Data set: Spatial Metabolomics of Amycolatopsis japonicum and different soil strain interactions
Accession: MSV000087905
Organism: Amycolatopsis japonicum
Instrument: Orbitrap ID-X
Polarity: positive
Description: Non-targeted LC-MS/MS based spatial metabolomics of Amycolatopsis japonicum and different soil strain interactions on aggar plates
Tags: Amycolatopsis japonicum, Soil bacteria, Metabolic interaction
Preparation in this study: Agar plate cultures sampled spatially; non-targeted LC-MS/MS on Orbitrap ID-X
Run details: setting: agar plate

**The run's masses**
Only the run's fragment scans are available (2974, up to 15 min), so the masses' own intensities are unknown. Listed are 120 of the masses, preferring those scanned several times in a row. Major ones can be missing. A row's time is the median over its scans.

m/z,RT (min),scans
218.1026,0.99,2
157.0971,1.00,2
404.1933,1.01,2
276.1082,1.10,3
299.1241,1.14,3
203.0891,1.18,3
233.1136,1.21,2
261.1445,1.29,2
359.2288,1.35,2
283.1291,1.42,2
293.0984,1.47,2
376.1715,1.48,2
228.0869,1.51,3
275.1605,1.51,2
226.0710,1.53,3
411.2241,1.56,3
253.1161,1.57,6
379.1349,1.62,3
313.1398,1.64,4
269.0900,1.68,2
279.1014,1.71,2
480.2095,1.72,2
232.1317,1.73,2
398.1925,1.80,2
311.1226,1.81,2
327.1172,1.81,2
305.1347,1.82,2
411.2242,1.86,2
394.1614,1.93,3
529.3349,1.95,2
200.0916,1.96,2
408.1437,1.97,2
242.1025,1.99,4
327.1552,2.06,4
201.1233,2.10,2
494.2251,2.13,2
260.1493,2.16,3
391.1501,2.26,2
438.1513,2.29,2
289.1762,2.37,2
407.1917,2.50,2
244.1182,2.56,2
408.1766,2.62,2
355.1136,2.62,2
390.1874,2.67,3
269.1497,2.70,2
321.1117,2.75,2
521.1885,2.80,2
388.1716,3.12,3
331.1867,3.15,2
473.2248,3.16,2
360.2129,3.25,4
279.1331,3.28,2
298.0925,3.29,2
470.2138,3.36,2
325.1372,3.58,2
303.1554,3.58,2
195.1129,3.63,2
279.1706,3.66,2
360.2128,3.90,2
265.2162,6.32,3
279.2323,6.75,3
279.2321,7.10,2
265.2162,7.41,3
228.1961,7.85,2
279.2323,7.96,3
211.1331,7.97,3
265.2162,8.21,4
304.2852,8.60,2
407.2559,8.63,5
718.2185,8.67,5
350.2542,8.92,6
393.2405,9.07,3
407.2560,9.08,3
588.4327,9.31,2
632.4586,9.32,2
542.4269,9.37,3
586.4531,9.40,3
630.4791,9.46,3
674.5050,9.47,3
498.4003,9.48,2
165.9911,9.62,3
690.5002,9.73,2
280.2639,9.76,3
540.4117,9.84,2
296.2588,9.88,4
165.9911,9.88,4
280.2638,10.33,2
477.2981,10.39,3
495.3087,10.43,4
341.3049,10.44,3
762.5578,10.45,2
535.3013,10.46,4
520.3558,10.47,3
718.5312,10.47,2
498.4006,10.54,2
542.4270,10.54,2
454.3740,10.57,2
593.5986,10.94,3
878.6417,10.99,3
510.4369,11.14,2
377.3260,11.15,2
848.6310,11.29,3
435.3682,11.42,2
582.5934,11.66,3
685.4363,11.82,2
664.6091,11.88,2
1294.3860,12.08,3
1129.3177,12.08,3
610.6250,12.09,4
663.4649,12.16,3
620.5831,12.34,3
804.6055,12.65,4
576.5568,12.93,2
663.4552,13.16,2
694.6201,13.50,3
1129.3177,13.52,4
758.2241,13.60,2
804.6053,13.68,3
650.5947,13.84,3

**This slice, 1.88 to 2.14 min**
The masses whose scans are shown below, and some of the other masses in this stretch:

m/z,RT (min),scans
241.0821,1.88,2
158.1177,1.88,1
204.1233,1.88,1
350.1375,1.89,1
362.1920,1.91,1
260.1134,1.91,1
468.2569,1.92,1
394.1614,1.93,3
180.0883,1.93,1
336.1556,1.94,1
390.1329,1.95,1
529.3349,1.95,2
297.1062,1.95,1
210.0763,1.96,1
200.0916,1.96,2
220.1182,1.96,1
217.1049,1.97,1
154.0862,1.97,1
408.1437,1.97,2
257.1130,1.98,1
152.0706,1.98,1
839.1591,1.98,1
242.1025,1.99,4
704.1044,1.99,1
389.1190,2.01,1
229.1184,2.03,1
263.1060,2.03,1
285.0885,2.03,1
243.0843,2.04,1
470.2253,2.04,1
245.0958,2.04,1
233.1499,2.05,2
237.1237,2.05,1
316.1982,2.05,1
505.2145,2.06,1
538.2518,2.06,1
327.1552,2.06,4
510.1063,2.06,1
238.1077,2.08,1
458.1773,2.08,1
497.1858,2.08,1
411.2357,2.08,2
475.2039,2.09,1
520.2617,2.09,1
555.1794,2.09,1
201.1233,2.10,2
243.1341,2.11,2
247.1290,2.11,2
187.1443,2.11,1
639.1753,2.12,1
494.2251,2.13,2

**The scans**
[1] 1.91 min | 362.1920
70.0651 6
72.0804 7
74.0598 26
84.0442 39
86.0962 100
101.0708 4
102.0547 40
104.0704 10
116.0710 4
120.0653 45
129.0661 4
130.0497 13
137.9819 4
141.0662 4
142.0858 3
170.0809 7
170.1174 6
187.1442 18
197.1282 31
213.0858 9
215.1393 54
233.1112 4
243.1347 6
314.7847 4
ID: C15H28N3O7+; most likely C15H27N3O7 as [M+H]+. No structure assigned. (p = 0.94). Likely class: Polypeptides.
Peak assignments:
70.0651 C4H8N+
72.0804 C4H10N+
74.0598 C3H8NO+
84.0442 C4H6NO+
86.0962 C5H12N+
101.0708 C4H9N2O+
102.0547 C4H8NO2+
104.0704 C4H10NO2+
116.0710 C5H10NO2+
120.0653 C4H10NO3+
130.0497 C5H8NO3+
141.0662 C6H9N2O2+
170.0809 C8H12NO3+
170.1174 C9H16NO2+
187.1442 C9H19N2O2+
197.1282 C10H17N2O2+
213.0858 C9H13N2O4+
215.1393 C10H19N2O3+
Ranked candidates for C15H27N3O7 [M+H]+:
Leu-Thr-Glu, CC(C)CC(N)C(=O)NC(C(=O)NC(CCC(=O)O)C(=O)O)C(C)O (12%)
Ile-Thr-Glu, CCC(C)C(N)C(=O)NC(C(=O)NC(CCC(=O)O)C(=O)O)C(C)O (9%)
other (79%)

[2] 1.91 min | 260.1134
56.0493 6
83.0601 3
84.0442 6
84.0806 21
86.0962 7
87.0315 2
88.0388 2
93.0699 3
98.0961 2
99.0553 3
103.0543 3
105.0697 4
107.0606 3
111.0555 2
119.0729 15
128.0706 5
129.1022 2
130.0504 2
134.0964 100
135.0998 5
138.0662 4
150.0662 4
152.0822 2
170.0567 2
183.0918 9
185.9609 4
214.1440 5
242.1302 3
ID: C11H18NO6+; most likely C11H17NO6 as [M+H]+. No structure assigned. This scan alone may not settle the call. (p = 0.74).
Peak assignments:
56.0493 C3H6N+
84.0442 C4H6NO+
84.0806 C5H10N+
86.0962 C5H12N+
119.0729 C8H9N+•
128.0706 C6H10NO2+
134.0964 C9H12N+

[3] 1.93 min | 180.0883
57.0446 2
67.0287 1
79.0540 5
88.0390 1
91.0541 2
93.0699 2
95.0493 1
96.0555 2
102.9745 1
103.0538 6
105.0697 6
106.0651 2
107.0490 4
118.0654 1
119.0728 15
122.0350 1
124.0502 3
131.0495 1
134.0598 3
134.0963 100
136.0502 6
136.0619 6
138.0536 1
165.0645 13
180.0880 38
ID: Fragments with one fitting formula: 136.0619 C5H6N5+, 134.0963 C9H12N+, 105.0697 C8H9+, 103.0538 C8H7+.

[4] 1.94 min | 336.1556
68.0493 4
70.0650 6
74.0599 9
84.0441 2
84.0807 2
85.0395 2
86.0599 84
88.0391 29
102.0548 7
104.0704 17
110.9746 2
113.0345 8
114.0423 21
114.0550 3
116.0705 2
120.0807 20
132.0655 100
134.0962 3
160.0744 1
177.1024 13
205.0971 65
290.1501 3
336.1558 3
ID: C16H22N3O5+; most likely C16H21N3O5 as [M+H]+. No structure assigned. (p = 0.86).
Peak assignments:
68.0493 C4H6N+
70.0650 C4H8N+
74.0599 C3H8NO+
86.0599 C4H8NO+
88.0391 C3H6NO2+
102.0548 C4H8NO2+
104.0704 C4H10NO2+
113.0345 C4H5N2O2+
120.0807 C8H10N+
132.0655 C5H10NO3+
177.1024 C10H13N2O+
205.0971 C11H13N2O2+
336.1558 C16H22N3O5+ precursor

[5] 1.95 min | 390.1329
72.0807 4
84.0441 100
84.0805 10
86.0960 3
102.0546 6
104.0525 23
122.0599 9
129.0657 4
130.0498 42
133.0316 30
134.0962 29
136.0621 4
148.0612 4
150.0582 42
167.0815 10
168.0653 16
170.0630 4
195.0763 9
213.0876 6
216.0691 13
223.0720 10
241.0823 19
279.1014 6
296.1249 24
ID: Composition C15H24N3O7S+; not identified further. (p = 0.93).
Peak assignments:
72.0807 C4H10N+
84.0441 C4H6NO+
84.0805 C5H10N+
102.0546 C4H8NO2+
104.0525 C4H10NS+
122.0599 C7H8NO+
129.0657 C5H9N2O2+
130.0498 C5H8NO3+
133.0316 C5H9O2S+
134.0962 C9H12N+
148.0612 C5H10NO4+
150.0582 C5H12NO2S+
167.0815 C8H11N2O2+
168.0653 C8H10NO3+
170.0630 C8H12NOS+
195.0763 C9H11N2O3+
213.0876 C9H13N2O4+
216.0691 C9H14NO3S+
223.0720 C10H11N2O4+
241.0823 C10H13N2O5+
279.1014 C10H19N2O5S+

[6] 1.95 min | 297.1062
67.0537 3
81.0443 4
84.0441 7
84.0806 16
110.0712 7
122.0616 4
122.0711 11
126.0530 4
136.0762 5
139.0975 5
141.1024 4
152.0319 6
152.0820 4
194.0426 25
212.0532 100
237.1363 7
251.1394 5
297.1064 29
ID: C11H18N2NaO6+; most likely C11H18N2O6 as [M+Na]+. No structure assigned. (p = 0.90).
Peak assignments:
84.0441 C4H6NO+
84.0806 C5H10N+
126.0530 C4H9NNaO2+
136.0762 C8H10NO+
141.1024 C7H13N2O+
152.0319 C5H7NNaO3+
194.0426 C7H9NNaO4+
212.0532 C7H11NNaO5+ loss of C4H7NO
297.1064 C11H18N2NaO6+ precursor
Ranked candidates for C11H18N2O6 [M+Na]+:
CCC(NC(=O)C(CCC(=O)O)NC(C)=O)C(=O)O (in silico) (9%)
CCC(NC(=O)CCC(NC(C)=O)C(=O)O)C(=O)O (in silico) (3%)
other (88%)

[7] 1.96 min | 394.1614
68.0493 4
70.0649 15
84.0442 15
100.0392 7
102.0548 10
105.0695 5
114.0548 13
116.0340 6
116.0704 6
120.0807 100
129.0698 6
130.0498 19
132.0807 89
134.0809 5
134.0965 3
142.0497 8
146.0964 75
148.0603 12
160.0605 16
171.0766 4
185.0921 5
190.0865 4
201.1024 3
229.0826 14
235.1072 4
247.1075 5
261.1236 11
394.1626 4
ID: Tentatively Asp-Pro-Tyr, NC(CC(=O)O)C(=O)N1CCCC1C(=O)NC(Cc1ccc(O)cc1)C(=O)O or a related isomer (C18H23N3O7, [M+H]+). This scan alone may not settle the call. (p = 0.52).
Peak assignments:
70.0649 C4H8N+
84.0442 C4H6NO+
100.0392 C4H6NO2+
102.0548 C4H8NO2+
105.0695 C8H9+
114.0548 C5H8NO2+
116.0340 C4H6NO3+
116.0704 C5H10NO2+
120.0807 C8H10N+
129.0698 C10H9+
130.0498 C5H8NO3+
132.0807 C9H10N+
134.0809 C5H12NO3+
142.0497 C6H8NO3+
146.0964 C10H12N+
148.0603 C5H10NO4+
160.0605 C6H10NO4+
171.0766 C7H11N2O3+
185.0921 C8H13N2O3+
229.0826 C9H13N2O5+
235.1072 C12H15N2O3+
247.1075 C13H15N2O3+
261.1236 C14H17N2O3+
394.1626 C18H24N3O7+ precursor

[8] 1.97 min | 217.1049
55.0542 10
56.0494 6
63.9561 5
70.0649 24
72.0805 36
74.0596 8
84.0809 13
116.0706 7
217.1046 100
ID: Fragments with one fitting formula: 84.0809 C5H10N+, 74.0596 C3H8NO+, 72.0805 C4H10N+, 70.0649 C4H8N+, 56.0494 C3H6N+, 55.0542 C4H7+. Possible markers: 84.0809 (lysine or pipecolate immonium), 70.0649 (proline immonium).

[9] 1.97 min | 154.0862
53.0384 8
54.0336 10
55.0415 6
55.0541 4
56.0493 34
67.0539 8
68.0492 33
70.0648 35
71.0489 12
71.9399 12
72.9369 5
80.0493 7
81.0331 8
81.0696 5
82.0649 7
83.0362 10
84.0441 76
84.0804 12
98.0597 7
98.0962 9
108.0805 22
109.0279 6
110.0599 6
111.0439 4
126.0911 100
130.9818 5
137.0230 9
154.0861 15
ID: Composition C8H12NO2+; not identified further. (p = 0.99).
Peak assignments:
53.0384 C4H5+
54.0336 C3H4N+
56.0493 C3H6N+ loss of C5H6O2
67.0539 C5H7+ loss of C3H5NO2
68.0492 C4H6N+ loss of C4H6O2
70.0648 C4H8N+ loss of C4H4O2
71.0489 C4H7O+ loss of C4H5NO
80.0493 C5H6N+ loss of C3H6O2
81.0331 C5H5O+ loss of C3H7NO
81.0696 C6H9+ loss of C2H3NO2
82.0649 C5H8N+ loss of C3H4O2
84.0441 C4H6NO+ loss of C4H6O
84.0804 C5H10N+ loss of C3H2O2
98.0597 C5H8NO+ loss of C3H4O
98.0962 C6H12N+ loss of C2O2
108.0805 C7H10N+ loss of CH2O2
109.0279 C6H5O2+ loss of C2H7N
110.0599 C6H8NO+ loss of C2H4O
111.0439 C6H7O2+ loss of C2H5N
126.0911 C7H12NO+ loss of CO
154.0861 C8H12NO2+ precursor

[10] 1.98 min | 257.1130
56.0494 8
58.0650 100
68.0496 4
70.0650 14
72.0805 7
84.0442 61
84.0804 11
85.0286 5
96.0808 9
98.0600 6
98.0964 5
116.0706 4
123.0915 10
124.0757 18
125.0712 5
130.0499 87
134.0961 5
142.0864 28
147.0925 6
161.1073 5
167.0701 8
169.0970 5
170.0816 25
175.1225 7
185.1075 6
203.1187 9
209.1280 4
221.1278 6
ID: Composition C11H17N2O5+; not identified further. (p = 0.96).
Peak assignments:
56.0494 C3H6N+
58.0650 C3H8N+
68.0496 C4H6N+
70.0650 C4H8N+
72.0805 C4H10N+
84.0442 C4H6NO+
84.0804 C5H10N+
85.0286 C4H5O2+
96.0808 C6H10N+
98.0600 C5H8NO+
98.0964 C6H12N+
116.0706 C5H10NO2+
123.0915 C7H11N2+
124.0757 C7H10NO+
125.0712 C6H9N2O+
130.0499 C5H8NO3+
134.0961 C9H12N+
142.0864 C7H12NO2+
147.0925 C9H11N2+
161.1073 C10H13N2+ loss of CH4O5
167.0701 C9H11O3+ loss of C2H6N2O2
169.0970 C8H13N2O2+ loss of C3H4O3
170.0816 C8H12NO3+ loss of C3H5NO2

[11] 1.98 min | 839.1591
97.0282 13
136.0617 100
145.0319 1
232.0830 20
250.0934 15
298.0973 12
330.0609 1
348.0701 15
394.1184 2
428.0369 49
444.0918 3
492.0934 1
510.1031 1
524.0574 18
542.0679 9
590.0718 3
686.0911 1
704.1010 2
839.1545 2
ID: Fragments with one fitting formula: 136.0617 C5H6N5+, 97.0282 C5H5O2+. Possible markers: 136.0617 (protonated adenine).

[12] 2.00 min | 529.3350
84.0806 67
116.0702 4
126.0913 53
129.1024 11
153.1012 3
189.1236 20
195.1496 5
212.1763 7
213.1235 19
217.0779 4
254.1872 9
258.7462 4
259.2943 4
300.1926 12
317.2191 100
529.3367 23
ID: C24H45N6O7+; most likely C24H44N6O7 as [M+H]+. No structure assigned. (p = 0.97).
Peak assignments:
84.0806 C5H10N+
126.0913 C7H12NO+
129.1024 C6H13N2O+
189.1236 C8H17N2O3+
195.1496 C11H19N2O+
212.1763 C11H22N3O+
213.1235 C10H17N2O3+
529.3367 C24H45N6O7+ precursor

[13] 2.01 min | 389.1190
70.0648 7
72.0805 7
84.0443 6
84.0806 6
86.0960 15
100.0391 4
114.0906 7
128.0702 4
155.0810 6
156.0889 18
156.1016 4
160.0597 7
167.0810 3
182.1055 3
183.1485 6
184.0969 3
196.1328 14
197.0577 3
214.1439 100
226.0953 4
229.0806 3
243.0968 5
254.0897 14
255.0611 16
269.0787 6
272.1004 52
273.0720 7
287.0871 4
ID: C15H21N2O10+; most likely C15H20N2O10 as [M+H]+. No structure assigned. This scan alone may not settle the call. (p = 0.70).
Peak assignments:
70.0648 C4H8N+
72.0805 C4H10N+
84.0443 C4H6NO+
84.0806 C5H10N+
86.0960 C5H12N+
114.0906 C6H12NO+
128.0702 C6H10NO2+
155.0810 C7H11N2O2+
160.0597 C6H10NO4+
196.1328 C11H18NO2+
243.0968 C10H15N2O5+
254.0897 C11H14N2O5+•
255.0611 C10H11N2O6+
272.1004 C11H16N2O6+•
273.0720 C10H13N2O7+

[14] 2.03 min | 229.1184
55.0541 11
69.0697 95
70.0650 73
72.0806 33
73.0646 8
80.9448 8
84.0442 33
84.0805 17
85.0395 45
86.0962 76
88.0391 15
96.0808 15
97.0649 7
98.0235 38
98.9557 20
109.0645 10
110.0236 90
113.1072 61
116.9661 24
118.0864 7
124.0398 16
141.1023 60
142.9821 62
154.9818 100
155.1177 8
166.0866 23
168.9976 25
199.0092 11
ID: C10H17N2O4+; most likely C10H16N2O4 as [M+H]+. No structure assigned. (p = 0.85).
Peak assignments:
55.0541 C4H7+
69.0697 C5H9+
70.0650 C4H8N+
72.0806 C4H10N+
73.0646 C4H9O+
84.0442 C4H6NO+
84.0805 C5H10N+
85.0395 C3H5N2O+
86.0962 C5H12N+
88.0391 C3H6NO2+
96.0808 C6H10N+
97.0649 C6H9O+
98.0235 C4H4NO2+
109.0645 C7H9O+
110.0236 C5H4NO2+
113.1072 C6H13N2+
118.0864 C5H12NO2+
124.0398 C6H6NO2+
141.1023 C7H13N2O+ loss of C3H4O3
155.1177 C8H15N2O+ loss of C2H2O3
166.0866 C9H12NO2+ loss of CH5NO2

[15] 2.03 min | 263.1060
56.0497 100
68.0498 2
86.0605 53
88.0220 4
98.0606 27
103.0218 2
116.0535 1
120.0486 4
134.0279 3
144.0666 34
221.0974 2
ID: [M+H]+ of C10H18N2O4S, probably 2-acetamido-4-(2-acetamidoethylsulfanyl)butanoic acid, CC(=O)NCCSCCC(NC(C)=O)C(=O)O. (p = 0.71).
Peak assignments:
56.0497 C3H6N+
86.0605 C4H8NO+ (piece *CCNC(C)=O)
98.0606 C5H8NO+
Ranked candidates for C10H18N2O4S [M+H]+:
2-acetamido-4-(2-acetamidoethylsulfanyl)butanoic acid, CC(=O)NCCSCCC(NC(C)=O)C(=O)O (71%)
other (29%)

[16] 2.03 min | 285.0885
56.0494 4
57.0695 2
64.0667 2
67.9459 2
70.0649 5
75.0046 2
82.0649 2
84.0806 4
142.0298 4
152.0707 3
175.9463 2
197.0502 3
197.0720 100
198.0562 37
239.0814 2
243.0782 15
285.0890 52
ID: Comes out with scan 15, and the two masses fit one molecule, C10H18N2O4S, as [M+H]+ there and [M+Na]+ here. Tentatively 2-acetamido-4-(2-acetamidoethylsulfanyl)butanoic acid, CC(=O)NCCSCCC(NC(C)=O)C(=O)O (C10H18N2O4S, [M+Na]+). (p = 0.65). Likely class: Carboxylic acids and derivatives. Another ion of the same compound would help confirm this.
Peak assignments:
56.0494 C3H6N+
70.0649 C4H8N+
84.0806 C5H10N+
142.0298 C4H9NNaOS+
197.0720 C7H14N2NaOS+ loss of C3H4O3
198.0562 C7H13NNaO2S+ loss of C3H5NO2
285.0890 C10H18N2NaO4S+ precursor

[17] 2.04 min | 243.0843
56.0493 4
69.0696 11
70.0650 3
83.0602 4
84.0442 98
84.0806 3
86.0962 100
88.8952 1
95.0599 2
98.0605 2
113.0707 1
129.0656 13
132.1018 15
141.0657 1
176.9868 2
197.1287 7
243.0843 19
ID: Fragments with one fitting formula: 84.0442 C4H6NO+, 69.0696 C5H9+. Possible markers: 84.0442 (glutamate or glutamine fragment).

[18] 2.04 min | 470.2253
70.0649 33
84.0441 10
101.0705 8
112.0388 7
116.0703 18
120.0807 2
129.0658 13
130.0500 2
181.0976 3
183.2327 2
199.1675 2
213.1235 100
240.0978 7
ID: Composition C20H32N5O8+; not identified further. (p = 1.00).
Peak assignments:
70.0649 C4H8N+
84.0441 C4H6NO+
101.0705 C4H9N2O+
112.0388 C5H6NO2+
116.0703 C5H10NO2+
129.0658 C5H9N2O2+
213.1235 C10H17N2O3+
240.0978 C10H14N3O4+

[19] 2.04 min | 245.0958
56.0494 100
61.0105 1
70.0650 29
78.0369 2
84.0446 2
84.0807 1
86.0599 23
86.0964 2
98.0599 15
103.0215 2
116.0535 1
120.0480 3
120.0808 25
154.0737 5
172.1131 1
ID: Composition C10H17N2O3S+; not identified further. (p = 0.97).
Peak assignments:
56.0494 C3H6N+
70.0650 C4H8N+
86.0599 C4H8NO+
98.0599 C5H8NO+
120.0808 C8H10N+
Ranked candidates for C10H16N2O3S [M+H]+:
Cyclo(L-Pro-OMet), C[S+]([O-])CCC1NC(=O)C2CCCN2C1=O (20%)
CSCCC1NC(=O)C2CC(O)CN2C1=O (4%)
other (76%)

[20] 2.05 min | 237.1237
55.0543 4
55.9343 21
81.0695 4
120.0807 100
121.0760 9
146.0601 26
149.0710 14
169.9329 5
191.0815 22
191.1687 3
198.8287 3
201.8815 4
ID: C12H17N2O3+; most likely C12H16N2O3 as [M+H]+. No structure assigned. (p = 0.89).
Peak assignments:
81.0695 C6H9+
120.0807 C8H10N+
121.0760 C7H9N2+
146.0601 C9H8NO+ loss of C3H9NO2
149.0710 C8H9N2O+ loss of C4H8O2
191.0815 C10H11N2O2+ loss of C2H6O

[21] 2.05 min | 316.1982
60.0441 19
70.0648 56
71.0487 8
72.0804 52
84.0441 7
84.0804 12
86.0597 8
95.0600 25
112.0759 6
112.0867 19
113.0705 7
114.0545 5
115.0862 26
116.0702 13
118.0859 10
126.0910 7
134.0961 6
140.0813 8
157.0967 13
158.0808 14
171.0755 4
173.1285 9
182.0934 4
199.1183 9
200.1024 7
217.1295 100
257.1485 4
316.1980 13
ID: C13H26N5O4+; most likely C13H25N5O4 as [M+H]+. No structure assigned. (p = 0.99).
Peak assignments:
60.0441 C2H6NO+
70.0648 C4H8N+
71.0487 C4H7O+
72.0804 C4H10N+
84.0441 C4H6NO+
84.0804 C5H10N+
86.0597 C4H8NO+
95.0600 C5H7N2+
112.0759 C6H10NO+
112.0867 C5H10N3+
113.0705 C5H9N2O+
114.0545 C5H8NO2+
115.0862 C5H11N2O+
116.0702 C5H10NO2+
118.0859 C5H12NO2+
126.0910 C7H12NO+
134.0961 C9H12N+
140.0813 C6H10N3O+
157.0967 C7H13N2O2+
158.0808 C7H12NO3+
171.0755 C7H11N2O3+
173.1285 C8H17N2O2+
199.1183 C8H15N4O2+
200.1024 C8H14N3O3+
217.1295 C8H17N4O3+ loss of C5H9NO
257.1485 C12H21N2O4+ loss of CH5N3
316.1980 C13H26N5O4+ precursor
Ranked candidates for C13H25N5O4 [M+H]+:
CC(=O)NC(CCCN=C(N)N)C(=O)NC(C(=O)O)C(C)C (20%)
other (80%)

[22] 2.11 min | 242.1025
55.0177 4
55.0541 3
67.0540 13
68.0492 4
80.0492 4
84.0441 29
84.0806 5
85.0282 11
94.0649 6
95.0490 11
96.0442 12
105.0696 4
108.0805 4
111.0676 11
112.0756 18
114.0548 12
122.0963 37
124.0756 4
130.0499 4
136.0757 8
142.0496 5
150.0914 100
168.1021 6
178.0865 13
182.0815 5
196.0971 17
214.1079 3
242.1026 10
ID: Composition C11H16NO5+; not identified further. (p = 0.99). Likely class: Carboxylic acids and derivatives.
Peak assignments:
55.0177 C3H3O+
67.0540 C5H7+
84.0441 C4H6NO+
84.0806 C5H10N+
85.0282 C4H5O2+
94.0649 C6H8N+
95.0490 C6H7O+
96.0442 C5H6NO+
105.0696 C8H9+
108.0805 C7H10N+
112.0756 C6H10NO+
114.0548 C5H8NO2+
122.0963 C8H12N+
130.0499 C5H8NO3+
136.0757 C8H10NO+
142.0496 C6H8NO3+
150.0914 C9H12NO+ loss of C2H4O4
168.1021 C9H14NO2+ loss of C2H2O3
178.0865 C10H12NO2+ loss of CH2O2 + H2O
182.0815 C9H12NO3+ loss of C2H4O2
196.0971 C10H14NO3+ loss of CH2O2
242.1026 C11H16NO5+ precursor

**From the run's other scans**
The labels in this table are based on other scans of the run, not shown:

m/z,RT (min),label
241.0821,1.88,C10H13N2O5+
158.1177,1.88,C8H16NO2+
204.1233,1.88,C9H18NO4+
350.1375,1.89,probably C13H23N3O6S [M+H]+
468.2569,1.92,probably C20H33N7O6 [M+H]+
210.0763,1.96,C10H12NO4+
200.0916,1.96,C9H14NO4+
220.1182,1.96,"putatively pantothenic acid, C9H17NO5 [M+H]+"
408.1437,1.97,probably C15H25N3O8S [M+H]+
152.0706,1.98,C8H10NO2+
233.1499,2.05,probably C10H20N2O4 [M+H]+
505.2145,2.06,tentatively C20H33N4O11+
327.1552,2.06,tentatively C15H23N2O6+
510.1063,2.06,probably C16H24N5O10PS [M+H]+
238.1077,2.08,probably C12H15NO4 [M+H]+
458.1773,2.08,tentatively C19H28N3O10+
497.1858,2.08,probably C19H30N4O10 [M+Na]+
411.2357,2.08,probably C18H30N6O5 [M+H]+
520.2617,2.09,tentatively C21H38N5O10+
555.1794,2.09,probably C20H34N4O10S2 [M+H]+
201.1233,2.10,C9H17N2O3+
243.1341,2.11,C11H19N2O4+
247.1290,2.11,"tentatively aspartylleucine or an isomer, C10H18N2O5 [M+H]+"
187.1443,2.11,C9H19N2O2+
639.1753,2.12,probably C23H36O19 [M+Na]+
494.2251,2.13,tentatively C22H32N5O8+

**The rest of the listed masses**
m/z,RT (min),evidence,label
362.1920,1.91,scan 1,probably C15H27N3O7 [M+H]+
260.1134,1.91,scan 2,probably C11H17NO6 [M+H]+
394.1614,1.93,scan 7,"tentatively Asp-Pro-Tyr or an isomer, C18H23N3O7 [M+H]+"
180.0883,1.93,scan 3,no label
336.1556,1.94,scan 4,probably C16H21N3O5 [M+H]+
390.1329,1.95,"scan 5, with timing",probably [M+H-H2O]+ of the molecule that gives 408.1437 (C15H25N3O8S)
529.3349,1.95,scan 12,probably C24H44N6O7 [M+H]+
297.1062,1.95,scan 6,probably C11H18N2O6 [M+Na]+
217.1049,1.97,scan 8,no label
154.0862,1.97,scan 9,C8H12NO2+
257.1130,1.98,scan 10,C11H17N2O5+
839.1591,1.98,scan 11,no label
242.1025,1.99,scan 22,C11H16NO5+
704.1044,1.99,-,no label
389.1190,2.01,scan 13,probably C15H20N2O10 [M+H]+
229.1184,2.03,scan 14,probably C10H16N2O4 [M+H]+
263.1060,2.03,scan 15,"likely 2-acetamido-4-(2-acetamidoethylsulfanyl)butanoic acid, C10H18N2O4S [M+H]+"
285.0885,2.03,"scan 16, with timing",probably [M+Na]+ of the molecule that gives 263.1060 (C10H18N2O4S)
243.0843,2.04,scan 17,no label
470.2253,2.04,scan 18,C20H32N5O8+
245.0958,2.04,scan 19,C10H17N2O3S+
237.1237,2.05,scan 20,probably C12H16N2O3 [M+H]+
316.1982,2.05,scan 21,probably C13H25N5O4 [M+H]+
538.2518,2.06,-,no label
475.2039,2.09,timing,probably [M+H]+ of the molecule that gives 497.1858 (C19H30N4O10)

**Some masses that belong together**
- At 1.97 min, 2 masses probably come from one molecule, C15H25N3O8S: 408.1437 [M+H]+ and 390.1329 [M+H-H2O]+.
- At 2.03 min, 2 masses probably come from one molecule, likely 2-acetamido-4-(2-acetamidoethylsulfanyl)butanoic acid (C10H18N2O4S): 263.1060 [M+H]+ and 285.0885 [M+Na]+.
- At 2.08 min, 2 masses probably come from one molecule, C19H30N4O10: 497.1858 [M+Na]+ and 475.2039 [M+H]+.